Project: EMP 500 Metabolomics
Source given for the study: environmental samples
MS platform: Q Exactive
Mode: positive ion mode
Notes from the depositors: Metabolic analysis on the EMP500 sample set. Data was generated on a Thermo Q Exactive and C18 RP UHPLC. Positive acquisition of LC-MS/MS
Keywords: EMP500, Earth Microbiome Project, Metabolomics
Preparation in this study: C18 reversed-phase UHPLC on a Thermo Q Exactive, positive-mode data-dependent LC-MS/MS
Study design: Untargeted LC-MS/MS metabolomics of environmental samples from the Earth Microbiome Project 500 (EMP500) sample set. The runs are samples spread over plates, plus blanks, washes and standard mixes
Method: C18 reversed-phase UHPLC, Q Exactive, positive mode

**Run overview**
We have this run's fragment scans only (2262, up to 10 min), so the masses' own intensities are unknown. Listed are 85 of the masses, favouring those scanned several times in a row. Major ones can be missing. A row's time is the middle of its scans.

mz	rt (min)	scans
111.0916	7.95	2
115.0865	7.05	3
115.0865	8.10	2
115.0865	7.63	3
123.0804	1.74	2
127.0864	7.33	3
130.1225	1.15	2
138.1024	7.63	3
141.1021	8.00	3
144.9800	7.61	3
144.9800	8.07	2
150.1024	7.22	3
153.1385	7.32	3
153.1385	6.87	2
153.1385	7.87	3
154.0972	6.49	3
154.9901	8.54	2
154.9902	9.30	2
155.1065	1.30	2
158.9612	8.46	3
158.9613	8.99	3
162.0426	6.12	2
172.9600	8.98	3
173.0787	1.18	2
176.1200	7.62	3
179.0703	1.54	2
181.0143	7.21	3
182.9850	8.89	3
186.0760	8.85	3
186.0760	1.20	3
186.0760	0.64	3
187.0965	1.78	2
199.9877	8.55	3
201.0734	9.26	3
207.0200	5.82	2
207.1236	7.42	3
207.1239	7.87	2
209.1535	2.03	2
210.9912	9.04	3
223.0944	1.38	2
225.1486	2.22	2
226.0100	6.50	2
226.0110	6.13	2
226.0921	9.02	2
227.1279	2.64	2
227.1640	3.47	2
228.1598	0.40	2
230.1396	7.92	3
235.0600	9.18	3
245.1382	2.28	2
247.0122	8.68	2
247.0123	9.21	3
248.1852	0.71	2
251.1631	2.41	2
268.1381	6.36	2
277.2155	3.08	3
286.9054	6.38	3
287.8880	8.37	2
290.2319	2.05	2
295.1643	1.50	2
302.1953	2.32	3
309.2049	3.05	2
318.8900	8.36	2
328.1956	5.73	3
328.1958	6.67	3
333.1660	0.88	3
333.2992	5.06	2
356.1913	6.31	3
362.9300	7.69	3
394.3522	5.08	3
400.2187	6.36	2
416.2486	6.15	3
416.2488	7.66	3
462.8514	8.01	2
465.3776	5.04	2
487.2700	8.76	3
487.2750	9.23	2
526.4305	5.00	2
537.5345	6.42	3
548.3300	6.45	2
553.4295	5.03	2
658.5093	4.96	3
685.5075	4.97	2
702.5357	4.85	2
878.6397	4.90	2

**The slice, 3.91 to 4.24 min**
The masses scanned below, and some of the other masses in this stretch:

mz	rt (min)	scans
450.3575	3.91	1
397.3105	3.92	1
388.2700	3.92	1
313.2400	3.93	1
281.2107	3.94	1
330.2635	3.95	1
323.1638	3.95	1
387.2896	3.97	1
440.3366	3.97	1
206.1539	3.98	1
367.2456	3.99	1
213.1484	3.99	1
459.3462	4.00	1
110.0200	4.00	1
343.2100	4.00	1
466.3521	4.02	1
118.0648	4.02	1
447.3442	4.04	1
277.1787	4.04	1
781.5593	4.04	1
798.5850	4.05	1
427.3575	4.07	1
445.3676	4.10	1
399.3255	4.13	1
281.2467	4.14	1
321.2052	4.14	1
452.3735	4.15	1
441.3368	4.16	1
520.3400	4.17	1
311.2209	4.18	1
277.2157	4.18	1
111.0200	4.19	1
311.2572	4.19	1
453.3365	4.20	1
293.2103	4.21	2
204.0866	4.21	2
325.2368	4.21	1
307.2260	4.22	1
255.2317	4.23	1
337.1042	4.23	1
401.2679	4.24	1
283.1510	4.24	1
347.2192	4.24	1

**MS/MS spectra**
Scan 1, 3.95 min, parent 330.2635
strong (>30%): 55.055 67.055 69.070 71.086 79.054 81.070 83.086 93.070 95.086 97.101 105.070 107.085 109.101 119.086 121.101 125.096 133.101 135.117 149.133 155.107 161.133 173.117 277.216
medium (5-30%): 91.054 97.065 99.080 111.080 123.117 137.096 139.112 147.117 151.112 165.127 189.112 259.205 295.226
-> The ion is C18H36NO4+.
Peak assignments: 55.055: C4H7+; 67.055: C5H7+; 69.070: C5H9+; 71.086: C5H11+; 79.054: C6H7+; 81.070: C6H9+; 83.086: C6H11+; 91.054: C7H7+; 93.070: C7H9+; 95.086: C7H11+; 97.065: C6H9O+; 97.101: C7H13+; 99.080: C6H11O+; 105.070: C8H9+; 107.085: C8H11+; 109.101: C8H13+; 111.080: C7H11O+; 119.086: C9H11+; 121.101: C9H13+; 123.117: C9H15+; 125.096: C8H13O+; 133.101: C10H13+; 135.117: C10H15+; 137.096: C9H13O+; 139.112: C9H15O+; 147.117: C11H15+; 149.133: C11H17+; 151.112: C10H15O+; 155.107: C9H15O2+; 161.133: C12H17+; 165.127: C11H17O+; 173.117: C9H17O3+; 189.112: C9H17O4+; 259.205: C18H27O+; 277.216: C18H29O2+ loss of 2 H2O + NH3; 295.226: C18H31O3+ loss of H2O + NH3

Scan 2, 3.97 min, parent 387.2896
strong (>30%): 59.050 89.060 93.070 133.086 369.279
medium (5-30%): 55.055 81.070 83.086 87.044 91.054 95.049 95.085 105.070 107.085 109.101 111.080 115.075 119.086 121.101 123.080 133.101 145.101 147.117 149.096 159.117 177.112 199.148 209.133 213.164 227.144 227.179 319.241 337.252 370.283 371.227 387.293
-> Ion formula probably C25H39O3+.
Candidates for C25H38O3 [M+H]+, with the chance of each: COC(=O)CCC(C)C1CCC2C3=CCC4CC(=O)CCC4(C)C3CCC21C, p=0.45; none of these, p=0.55
Peak assignments: 55.055: C4H7+; 59.050: C3H7O+; 81.070: C6H9+; 83.086: C6H11+; 87.044: C4H7O2+; 91.054: C7H7+; 93.070: C7H9+; 95.049: C6H7O+; 95.085: C7H11+; 105.070: C8H9+; 107.085: C8H11+; 109.101: C8H13+; 111.080: C7H11O+; 115.075: C6H11O2+; 119.086: C9H11+; 121.101: C9H13+; 123.080: C8H11O+; 133.101: C10H13+; 145.101: C11H13+; 147.117: C11H15+; 149.096: C10H13O+; 159.117: C12H15+; 199.148: C15H19+; 209.133: C16H17+; 213.164: C16H21+; 227.144: C16H19O+; 227.179: C17H23+; 319.241: C24H31+; 337.252: C24H33O+; 369.279: C25H37O2+ loss of H2O; 387.293: C25H39O3+ precursor

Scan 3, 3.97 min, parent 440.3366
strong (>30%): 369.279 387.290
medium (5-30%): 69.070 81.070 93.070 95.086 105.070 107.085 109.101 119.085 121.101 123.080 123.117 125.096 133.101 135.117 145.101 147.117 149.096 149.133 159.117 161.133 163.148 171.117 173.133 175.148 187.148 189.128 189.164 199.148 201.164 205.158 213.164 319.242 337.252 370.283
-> Likely Cholic Acid, Methyl Ester, COC(=O)CCC(C)C1CCC2C3C(O)CC4CC(O)CCC4(C)C3CC(O)C12C or a close isomer (C25H42O5, [M+NH4]+). Class: Steroids and steroid derivatives.
Candidates for C25H42O5 [M+NH4]+, with the chance of each: Cholic Acid, Methyl Ester, COC(=O)CCC(C)C1CCC2C3C(O)CC4CC(O)CCC4(C)C3CC(O)C12C, p=0.26; CC(CC(C)C1CCC2C3C(O)CC4CC(O)CCC4(C)C3CC(O)C12C)C(=O)O, p=0.06; COC(=O)CCC(C)C1CC(O)C2C3C(O)CC4CC(O)CCC4(C)C3CCC12C, p=0.03; none of these, p=0.65
Peak assignments: 69.070: C5H9+; 81.070: C6H9+; 93.070: C7H9+; 95.086: C7H11+; 105.070: C8H9+; 107.085: C8H11+; 109.101: C8H13+; 119.085: C9H11+; 121.101: C9H13+; 123.080: C8H11O+; 123.117: C9H15+; 125.096: C8H13O+; 133.101: C10H13+; 135.117: C10H15+; 145.101: C11H13+; 147.117: C11H15+; 149.096: C10H13O+; 149.133: C11H17+; 159.117: C12H15+; 161.133: C12H17+; 163.148: C12H19+; 171.117: C13H15+; 173.133: C13H17+; 175.148: C13H19+; 187.148: C14H19+; 189.128: C13H17O+; 189.164: C14H21+; 199.148: C15H19+; 201.164: C15H21+; 205.158: C14H21O+; 213.164: C16H21+; 337.252: C24H33O+; 369.279: C25H37O2+; 387.290: C25H39O3+ loss of 2 H2O + NH3

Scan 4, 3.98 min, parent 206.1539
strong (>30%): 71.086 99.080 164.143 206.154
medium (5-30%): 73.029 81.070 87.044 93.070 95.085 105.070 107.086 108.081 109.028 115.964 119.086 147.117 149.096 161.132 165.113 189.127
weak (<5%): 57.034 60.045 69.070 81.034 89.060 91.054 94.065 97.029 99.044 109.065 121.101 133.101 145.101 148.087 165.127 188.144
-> Ion C13H20NO+, likely [M+H]+ of C13H19NO; structure open.
Peak assignments: 57.034: C3H5O+; 60.045: C2H6NO+; 69.070: C5H9+; 71.086: C5H11+; 81.034: C5H5O+; 81.070: C6H9+; 91.054: C7H7+; 93.070: C7H9+; 94.065: C6H8N+; 95.085: C7H11+; 99.080: C6H11O+; 105.070: C8H9+; 107.086: C8H11+ loss of C5H9NO; 108.081: C7H10N+ loss of C6H10O; 109.065: C7H9O+ loss of C6H11N; 119.086: C9H11+ loss of C4H9NO; 121.101: C9H13+ loss of C4H7NO; 133.101: C10H13+ loss of C3H7NO; 145.101: C11H13+ loss of C2H7NO; 147.117: C11H15+ loss of C2H5NO; 149.096: C10H13O+ loss of C3H7N; 161.132: C12H17+ loss of CH3NO; 164.143: C11H18N+ loss of C2H2O; 165.127: C11H17O+ loss of C2H3N; 188.144: C13H18N+ loss of H2O; 189.127: C13H17O+ loss of NH3; 206.154: C13H20NO+ precursor

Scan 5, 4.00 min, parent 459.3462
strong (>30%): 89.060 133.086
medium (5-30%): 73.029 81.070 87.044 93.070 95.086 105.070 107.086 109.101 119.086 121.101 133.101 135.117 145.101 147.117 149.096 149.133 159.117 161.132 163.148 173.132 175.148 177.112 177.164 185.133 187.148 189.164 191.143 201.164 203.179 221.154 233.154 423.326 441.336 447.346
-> Ion C29H47O4+, likely [M+H]+ of C29H46O4; structure open.
Peak assignments: 73.029: C3H5O2+; 81.070: C6H9+; 87.044: C4H7O2+; 93.070: C7H9+; 95.086: C7H11+; 105.070: C8H9+; 107.086: C8H11+; 109.101: C8H13+; 119.086: C9H11+; 121.101: C9H13+; 133.101: C10H13+; 135.117: C10H15+; 145.101: C11H13+; 147.117: C11H15+; 149.096: C10H13O+; 149.133: C11H17+; 159.117: C12H15+; 161.132: C12H17+; 163.148: C12H19+; 173.132: C13H17+; 175.148: C13H19+; 177.164: C13H21+; 185.133: C14H17+; 187.148: C14H19+; 189.164: C14H21+; 191.143: C13H19O+; 201.164: C15H21+; 203.179: C15H23+; 221.154: C14H21O2+; 233.154: C15H21O2+; 423.326: C29H43O2+ loss of 2 H2O; 441.336: C29H45O3+ loss of H2O

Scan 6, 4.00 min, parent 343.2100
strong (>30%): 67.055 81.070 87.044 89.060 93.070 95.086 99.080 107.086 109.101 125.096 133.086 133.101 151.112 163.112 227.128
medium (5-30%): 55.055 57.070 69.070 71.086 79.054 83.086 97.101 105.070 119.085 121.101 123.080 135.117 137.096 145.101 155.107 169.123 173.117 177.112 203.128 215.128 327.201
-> Ion C18H31O6+, likely [M+H]+ of C18H30O6; structure open.
Peak assignments: 55.055: C4H7+; 57.070: C4H9+; 67.055: C5H7+; 69.070: C5H9+; 71.086: C5H11+; 79.054: C6H7+; 81.070: C6H9+; 83.086: C6H11+; 87.044: C4H7O2+; 89.060: C4H9O2+; 93.070: C7H9+; 95.086: C7H11+; 97.101: C7H13+; 99.080: C6H11O+; 105.070: C8H9+; 107.086: C8H11+; 109.101: C8H13+; 119.085: C9H11+; 121.101: C9H13+; 123.080: C8H11O+; 125.096: C8H13O+; 133.086: C6H13O3+; 133.101: C10H13+; 135.117: C10H15+; 137.096: C9H13O+; 145.101: C11H13+; 151.112: C10H15O+; 155.107: C9H15O2+; 163.112: C11H15O+; 169.123: C10H17O2+; 173.117: C9H17O3+; 177.112: C8H17O4+; 203.128: C10H19O4+; 215.128: C11H19O4+; 227.128: C12H19O4+

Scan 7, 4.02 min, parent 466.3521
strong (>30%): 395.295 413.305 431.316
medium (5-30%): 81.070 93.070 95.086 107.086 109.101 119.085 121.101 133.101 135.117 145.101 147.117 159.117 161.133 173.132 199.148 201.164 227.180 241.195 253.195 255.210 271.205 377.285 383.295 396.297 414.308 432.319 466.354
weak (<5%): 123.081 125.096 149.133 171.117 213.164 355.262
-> Level 3: related to the [M+NH4]+ ion of trihydroxycholestanoic acid, CC(CCCC(C)C1CCC2C3C(O)CC4CC(O)CCC4(C)C3CC(O)C12C)C(=O)O, with -H2 (-2.0157 Da). Likely C27H44O5, observed as [M+NH4]+. Suggests two fewer hydrogens (one more ring or double bond). The formula is firmer than the structure.
Peak assignments: 81.070: C6H9+; 93.070: C7H9+; 95.086: C7H11+; 107.086: C8H11+; 109.101: C8H13+; 119.085: C9H11+; 121.101: C9H13+; 133.101: C10H13+; 135.117: C10H15+; 145.101: C11H13+; 147.117: C11H15+; 159.117: C12H15+; 161.133: C12H17+; 171.117: C13H15+; 173.132: C13H17+; 199.148: C15H19+; 201.164: C15H21+; 213.164: C16H21+; 227.180: C17H23+; 241.195: C18H25+; 253.195: C19H25+; 255.210: C19H27+; 377.285: C27H37O+; 395.295: C27H39O2+; 413.305: C27H41O3+ loss of 2 H2O + NH3; 431.316: C27H43O4+ loss of H2O + NH3; 466.354: C27H48NO5+ precursor

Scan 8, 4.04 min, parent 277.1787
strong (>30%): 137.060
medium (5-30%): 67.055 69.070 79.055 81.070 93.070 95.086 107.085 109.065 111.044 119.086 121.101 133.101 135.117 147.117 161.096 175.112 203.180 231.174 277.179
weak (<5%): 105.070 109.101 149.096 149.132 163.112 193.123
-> The ion is C17H25O3+.
Peak assignments: 67.055: C5H7+; 69.070: C5H9+; 79.055: C6H7+; 81.070: C6H9+; 93.070: C7H9+; 95.086: C7H11+; 105.070: C8H9+; 107.085: C8H11+; 109.065: C7H9O+; 109.101: C8H13+; 111.044: C6H7O2+; 119.086: C9H11+; 121.101: C9H13+; 133.101: C10H13+; 135.117: C10H15+; 137.060: C8H9O2+; 147.117: C11H15+; 149.096: C10H13O+; 149.132: C11H17+; 161.096: C11H13O+; 163.112: C11H15O+; 175.112: C12H15O+; 193.123: C12H17O2+ loss of C5H8O; 203.180: C15H23+ loss of C2H2O3; 231.174: C16H23O+ loss of CH2O2; 277.179: C17H25O3+ precursor

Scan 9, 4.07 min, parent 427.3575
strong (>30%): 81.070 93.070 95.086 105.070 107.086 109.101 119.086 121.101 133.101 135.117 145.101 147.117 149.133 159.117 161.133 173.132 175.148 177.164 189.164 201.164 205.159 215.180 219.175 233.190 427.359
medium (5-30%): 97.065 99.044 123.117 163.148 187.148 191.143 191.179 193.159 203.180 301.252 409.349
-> The ion is C29H47O2+.
Peak assignments: 81.070: C6H9+; 93.070: C7H9+; 95.086: C7H11+; 97.065: C6H9O+; 99.044: C5H7O2+; 105.070: C8H9+; 107.086: C8H11+; 109.101: C8H13+; 119.086: C9H11+; 121.101: C9H13+; 123.117: C9H15+; 133.101: C10H13+; 135.117: C10H15+; 145.101: C11H13+; 147.117: C11H15+; 149.133: C11H17+; 159.117: C12H15+; 161.133: C12H17+; 163.148: C12H19+; 173.132: C13H17+; 175.148: C13H19+; 177.164: C13H21+; 187.148: C14H19+; 189.164: C14H21+; 191.143: C13H19O+; 191.179: C14H23+; 193.159: C13H21O+; 201.164: C15H21+; 203.180: C15H23+; 205.159: C14H21O+; 215.180: C16H23+; 219.175: C15H23O+; 233.190: C16H25O+; 301.252: C21H33O+; 427.359: C29H47O2+ precursor

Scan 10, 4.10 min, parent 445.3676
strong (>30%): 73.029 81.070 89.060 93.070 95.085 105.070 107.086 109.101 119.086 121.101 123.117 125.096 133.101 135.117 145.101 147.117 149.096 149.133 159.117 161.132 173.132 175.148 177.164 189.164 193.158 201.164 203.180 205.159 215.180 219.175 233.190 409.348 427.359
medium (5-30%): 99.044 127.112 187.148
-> Level 3: related to the [M+H]+ ion of Dipterocarpol, CC(C)=CCCC(C)(O)C1CCC2(C)C1CCC1C3(C)CCC(=O)C(C)(C)C3CCC12C, with +O -CH2 (+1.9793 Da). So [M+H]+ of C29H48O3. Treat the relationship as a lead only.
Peak assignments: 73.029: C3H5O2+; 81.070: C6H9+; 93.070: C7H9+; 95.085: C7H11+; 105.070: C8H9+; 107.086: C8H11+; 109.101: C8H13+; 119.086: C9H11+; 121.101: C9H13+; 123.117: C9H15+; 125.096: C8H13O+; 127.112: C8H15O+; 133.101: C10H13+; 135.117: C10H15+; 145.101: C11H13+; 147.117: C11H15+; 149.096: C10H13O+; 149.133: C11H17+; 159.117: C12H15+; 161.132: C12H17+; 173.132: C13H17+; 175.148: C13H19+; 177.164: C13H21+; 187.148: C14H19+; 189.164: C14H21+; 193.158: C13H21O+; 201.164: C15H21+; 203.180: C15H23+; 205.159: C14H21O+; 215.180: C16H23+; 219.175: C15H23O+; 233.190: C16H25O+; 409.348: C29H45O+ loss of 2 H2O; 427.359: C29H47O2+ loss of H2O

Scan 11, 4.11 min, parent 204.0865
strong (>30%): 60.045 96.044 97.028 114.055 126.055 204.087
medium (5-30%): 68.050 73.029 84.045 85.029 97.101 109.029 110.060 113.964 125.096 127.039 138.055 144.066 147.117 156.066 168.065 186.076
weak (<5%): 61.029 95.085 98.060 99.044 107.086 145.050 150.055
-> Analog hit: Glucosamine | NC1C(O)OC(CO)C(O)C1O | [M+H-H2O]+ | delta +42.0106 | +C2H2O. That gives C8H14NO5+. The formula is firmer than the structure.
Peak assignments: 60.045: C2H6NO+; 61.029: C2H5O2+; 68.050: C4H6N+; 73.029: C3H5O2+; 84.045: C4H6NO+; 85.029: C4H5O2+; 96.044: C5H6NO+; 97.028: C5H5O2+; 98.060: C5H8NO+; 99.044: C5H7O2+; 109.029: C6H5O2+; 110.060: C6H8NO+ loss of C2H6O4; 114.055: C5H8NO2+ loss of C3H6O3; 126.055: C6H8NO2+ loss of C2H6O3; 127.039: C6H7O3+ loss of C2H7NO2; 138.055: C7H8NO2+; 144.066: C6H10NO3+ loss of C2H4O2; 145.050: C6H9O4+ loss of C2H5NO; 150.055: C8H8NO2+ loss of 3 H2O; 156.066: C7H10NO3+ loss of CH4O2; 168.065: C8H10NO3+ loss of 2 H2O; 186.076: C8H12NO4+ loss of H2O; 204.087: C8H14NO5+ precursor

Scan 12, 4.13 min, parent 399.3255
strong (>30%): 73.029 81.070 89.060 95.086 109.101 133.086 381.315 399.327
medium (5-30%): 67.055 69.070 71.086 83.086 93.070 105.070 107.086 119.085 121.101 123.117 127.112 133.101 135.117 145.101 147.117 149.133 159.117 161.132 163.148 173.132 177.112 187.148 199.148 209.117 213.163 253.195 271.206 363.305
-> The ion is C27H43O2+. Class: Steroids and steroid derivatives.
Peak assignments: 67.055: C5H7+; 69.070: C5H9+; 71.086: C5H11+; 73.029: C3H5O2+; 81.070: C6H9+; 83.086: C6H11+; 93.070: C7H9+; 95.086: C7H11+; 105.070: C8H9+; 107.086: C8H11+; 109.101: C8H13+; 119.085: C9H11+; 121.101: C9H13+; 123.117: C9H15+; 127.112: C8H15O+; 133.101: C10H13+; 135.117: C10H15+; 145.101: C11H13+; 147.117: C11H15+; 149.133: C11H17+; 159.117: C12H15+; 161.132: C12H17+; 163.148: C12H19+; 173.132: C13H17+; 187.148: C14H19+; 199.148: C15H19+; 213.163: C16H21+; 253.195: C19H25+; 271.206: C19H27O+; 363.305: C27H39+ loss of 2 H2O; 381.315: C27H41O+ loss of H2O; 399.327: C27H43O2+ precursor

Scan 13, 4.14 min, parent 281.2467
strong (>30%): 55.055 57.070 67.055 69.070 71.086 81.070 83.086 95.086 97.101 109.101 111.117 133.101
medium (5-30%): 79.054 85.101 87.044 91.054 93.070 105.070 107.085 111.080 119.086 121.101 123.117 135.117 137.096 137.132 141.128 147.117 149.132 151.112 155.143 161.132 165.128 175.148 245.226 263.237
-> The ion is C18H33O2+. Class: Fatty Acyls.
Peak assignments: 55.055: C4H7+; 57.070: C4H9+; 67.055: C5H7+; 69.070: C5H9+; 71.086: C5H11+; 79.054: C6H7+; 81.070: C6H9+; 83.086: C6H11+; 85.101: C6H13+; 87.044: C4H7O2+; 91.054: C7H7+; 93.070: C7H9+; 95.086: C7H11+; 97.101: C7H13+; 105.070: C8H9+; 107.085: C8H11+; 109.101: C8H13+; 111.080: C7H11O+; 111.117: C8H15+; 119.086: C9H11+; 121.101: C9H13+; 123.117: C9H15+; 133.101: C10H13+; 135.117: C10H15+; 137.096: C9H13O+; 137.132: C10H17+; 141.128: C9H17O+; 147.117: C11H15+; 149.132: C11H17+; 151.112: C10H15O+; 155.143: C10H19O+; 165.128: C11H17O+; 245.226: C18H29+ loss of 2 H2O; 263.237: C18H31O+ loss of H2O

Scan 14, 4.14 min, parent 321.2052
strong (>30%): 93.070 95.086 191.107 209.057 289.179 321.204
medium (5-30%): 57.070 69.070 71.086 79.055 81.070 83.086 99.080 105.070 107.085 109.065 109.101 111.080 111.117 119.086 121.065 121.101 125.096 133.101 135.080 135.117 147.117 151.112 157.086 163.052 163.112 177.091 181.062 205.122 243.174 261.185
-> The ion is C19H29O4+.
Peak assignments: 57.070: C4H9+; 69.070: C5H9+; 71.086: C5H11+; 79.055: C6H7+; 81.070: C6H9+; 83.086: C6H11+; 93.070: C7H9+; 95.086: C7H11+; 99.080: C6H11O+; 105.070: C8H9+; 107.085: C8H11+; 109.065: C7H9O+; 109.101: C8H13+; 111.080: C7H11O+; 111.117: C8H15+; 119.086: C9H11+; 121.065: C8H9O+; 121.101: C9H13+; 125.096: C8H13O+; 133.101: C10H13+; 135.080: C9H11O+; 135.117: C10H15+; 147.117: C11H15+; 151.112: C10H15O+; 157.086: C8H13O3+; 163.112: C11H15O+; 177.091: C11H13O2+; 191.107: C12H15O2+; 205.122: C13H17O2+; 243.174: C17H23O+ loss of C2H6O3; 261.185: C17H25O2+ loss of C2H4O2; 289.179: C18H25O3+ loss of CH4O; 321.204: C19H29O4+ precursor

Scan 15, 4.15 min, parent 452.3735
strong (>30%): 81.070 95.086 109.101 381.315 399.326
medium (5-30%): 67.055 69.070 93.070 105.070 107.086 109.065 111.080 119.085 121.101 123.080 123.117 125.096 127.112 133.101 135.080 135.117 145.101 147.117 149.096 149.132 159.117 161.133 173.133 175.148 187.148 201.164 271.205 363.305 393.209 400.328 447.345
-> Ion C27H50NO4+, likely [M+NH4]+ of C27H46O4; structure open. Class: Steroids and steroid derivatives.
Candidates for C27H46O4 [M+NH4]+, with the chance of each: 3alpha,7alpha,12alpha-trihydroxy-5beta-cholestan-26-al, CC(C=O)CCCC(C)C1CCC2C3C(O)CC4CC(O)CCC4(C)C3CC(O)C12C, p=0.12; 5-Cholestene-3beta,7alpha,12alpha,25-tetrol, CC(CCCC(C)(C)O)C1CCC2C3C(O)C=C4CC(O)CCC4(C)C3CC(O)C12C, p=0.04; CC(CCC(O)C(C)(C)O)C1CCC2C3C(O)CC4CC(=O)CCC4(C)C3CCC12C, p=0.03; none of these, p=0.81
Peak assignments: 67.055: C5H7+; 69.070: C5H9+; 81.070: C6H9+; 93.070: C7H9+; 95.086: C7H11+; 105.070: C8H9+; 107.086: C8H11+; 109.065: C7H9O+; 109.101: C8H13+; 111.080: C7H11O+; 119.085: C9H11+; 121.101: C9H13+; 123.080: C8H11O+; 123.117: C9H15+; 125.096: C8H13O+; 127.112: C8H15O+; 133.101: C10H13+; 135.080: C9H11O+; 135.117: C10H15+; 145.101: C11H13+; 147.117: C11H15+; 149.096: C10H13O+; 149.132: C11H17+; 159.117: C12H15+; 161.133: C12H17+; 173.133: C13H17+; 175.148: C13H19+; 187.148: C14H19+; 201.164: C15H21+; 363.305: C27H39+; 381.315: C27H41O+; 399.326: C27H43O2+ loss of 2 H2O + NH3

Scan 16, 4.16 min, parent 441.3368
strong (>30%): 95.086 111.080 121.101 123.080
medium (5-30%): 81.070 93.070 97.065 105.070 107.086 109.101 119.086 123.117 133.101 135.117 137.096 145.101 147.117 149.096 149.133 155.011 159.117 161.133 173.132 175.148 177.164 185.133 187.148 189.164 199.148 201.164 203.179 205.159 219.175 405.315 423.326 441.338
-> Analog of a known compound (CC(=CCCC(C)C1CCC2(C)C3=CCC4C(C)(C)C(=O)CCC4(C)C3CCC12C)C(=O)O); mass difference -14.0157, -CH2. Ion C29H45O3+, neutral C29H44O3. Treat the relationship as a lead only.
Peak assignments: 81.070: C6H9+; 93.070: C7H9+; 95.086: C7H11+; 97.065: C6H9O+; 105.070: C8H9+; 107.086: C8H11+; 109.101: C8H13+; 111.080: C7H11O+; 119.086: C9H11+; 121.101: C9H13+; 123.080: C8H11O+; 123.117: C9H15+; 133.101: C10H13+; 135.117: C10H15+; 145.101: C11H13+; 147.117: C11H15+; 149.096: C10H13O+; 149.133: C11H17+; 159.117: C12H15+; 161.133: C12H17+; 173.132: C13H17+; 175.148: C13H19+; 185.133: C14H17+; 187.148: C14H19+; 189.164: C14H21+; 199.148: C15H19+; 201.164: C15H21+; 203.179: C15H23+; 205.159: C14H21O+; 423.326: C29H43O2+ loss of H2O; 441.338: C29H45O3+ precursor

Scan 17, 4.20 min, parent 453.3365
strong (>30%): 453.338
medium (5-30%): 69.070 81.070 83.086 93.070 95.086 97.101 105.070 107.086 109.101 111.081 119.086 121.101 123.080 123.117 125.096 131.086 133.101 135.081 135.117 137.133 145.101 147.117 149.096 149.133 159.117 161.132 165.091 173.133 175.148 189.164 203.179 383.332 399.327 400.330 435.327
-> The ion is C30H45O3+.
Peak assignments: 69.070: C5H9+; 81.070: C6H9+; 83.086: C6H11+; 93.070: C7H9+; 95.086: C7H11+; 97.101: C7H13+; 105.070: C8H9+; 107.086: C8H11+; 109.101: C8H13+; 111.081: C7H11O+; 119.086: C9H11+; 121.101: C9H13+; 123.080: C8H11O+; 123.117: C9H15+; 125.096: C8H13O+; 131.086: C10H11+; 133.101: C10H13+; 135.081: C9H11O+; 135.117: C10H15+; 137.133: C10H17+; 145.101: C11H13+; 147.117: C11H15+; 149.096: C10H13O+; 149.133: C11H17+; 159.117: C12H15+; 161.132: C12H17+; 165.091: C10H13O2+; 173.133: C13H17+; 175.148: C13H19+; 189.164: C14H21+; 203.179: C15H23+; 383.332: C27H43O+ loss of C3H2O2; 399.327: C27H43O2+ loss of C3H2O; 435.327: C30H43O2+ loss of H2O; 453.338: C30H45O3+ precursor

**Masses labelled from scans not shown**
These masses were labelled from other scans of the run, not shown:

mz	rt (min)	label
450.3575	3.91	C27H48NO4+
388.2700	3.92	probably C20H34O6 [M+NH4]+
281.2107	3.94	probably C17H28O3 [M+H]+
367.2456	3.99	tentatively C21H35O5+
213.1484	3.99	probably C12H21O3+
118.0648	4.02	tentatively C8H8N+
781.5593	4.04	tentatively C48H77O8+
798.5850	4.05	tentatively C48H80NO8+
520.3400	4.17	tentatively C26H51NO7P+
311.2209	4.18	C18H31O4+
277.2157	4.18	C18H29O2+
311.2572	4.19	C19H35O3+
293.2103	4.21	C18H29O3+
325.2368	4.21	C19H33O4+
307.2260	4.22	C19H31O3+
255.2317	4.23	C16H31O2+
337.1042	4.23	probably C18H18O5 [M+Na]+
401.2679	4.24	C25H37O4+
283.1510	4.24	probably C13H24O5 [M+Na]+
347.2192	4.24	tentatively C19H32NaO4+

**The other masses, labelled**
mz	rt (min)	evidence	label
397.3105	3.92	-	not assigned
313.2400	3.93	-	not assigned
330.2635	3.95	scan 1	C18H36NO4+
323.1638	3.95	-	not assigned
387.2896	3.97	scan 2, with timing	probably [M+H-2H2O]+ of the molecule that gives 440.3366 (likely Cholic Acid, Methyl Ester or an isomer)
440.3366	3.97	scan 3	likely Cholic Acid, Methyl Ester or an isomer, C25H42O5 [M+NH4]+
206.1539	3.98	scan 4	probably C13H19NO [M+H]+
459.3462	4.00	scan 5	probably C29H46O4 [M+H]+
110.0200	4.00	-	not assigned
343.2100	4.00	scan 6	probably C18H30O6 [M+H]+
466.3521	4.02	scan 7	probably C27H44O5 [M+NH4]+
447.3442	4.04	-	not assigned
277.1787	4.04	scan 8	C17H25O3+
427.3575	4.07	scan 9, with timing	probably [M+H-H2O]+ of the molecule that gives 445.3676 (C29H48O3)
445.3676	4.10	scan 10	probably C29H48O3 [M+H]+
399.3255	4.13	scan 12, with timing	probably [M+H-2H2O]+ of the molecule that gives 452.3735 (C27H46O4)
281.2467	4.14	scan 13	C18H33O2+
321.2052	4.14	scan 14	C19H29O4+
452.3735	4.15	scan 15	probably C27H46O4 [M+NH4]+
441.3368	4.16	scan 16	C29H45O3+
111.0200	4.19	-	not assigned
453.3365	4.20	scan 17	C30H45O3+
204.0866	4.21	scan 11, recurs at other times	C8H14NO5+ (perhaps background, or a peak's tail)

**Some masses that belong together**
- At 3.97 min, 2 masses probably come from one molecule, likely Cholic Acid, Methyl Ester or an isomer (C25H42O5): 440.3366 [M+NH4]+ and 387.2896 [M+H-2H2O]+.
- At 4.10 min, 2 masses probably come from one molecule, C29H48O3: 445.3676 [M+H]+ and 427.3575 [M+H-H2O]+.
- At 4.15 min, 2 masses probably come from one molecule, C27H46O4: 452.3735 [M+NH4]+ and 399.3255 [M+H-2H2O]+.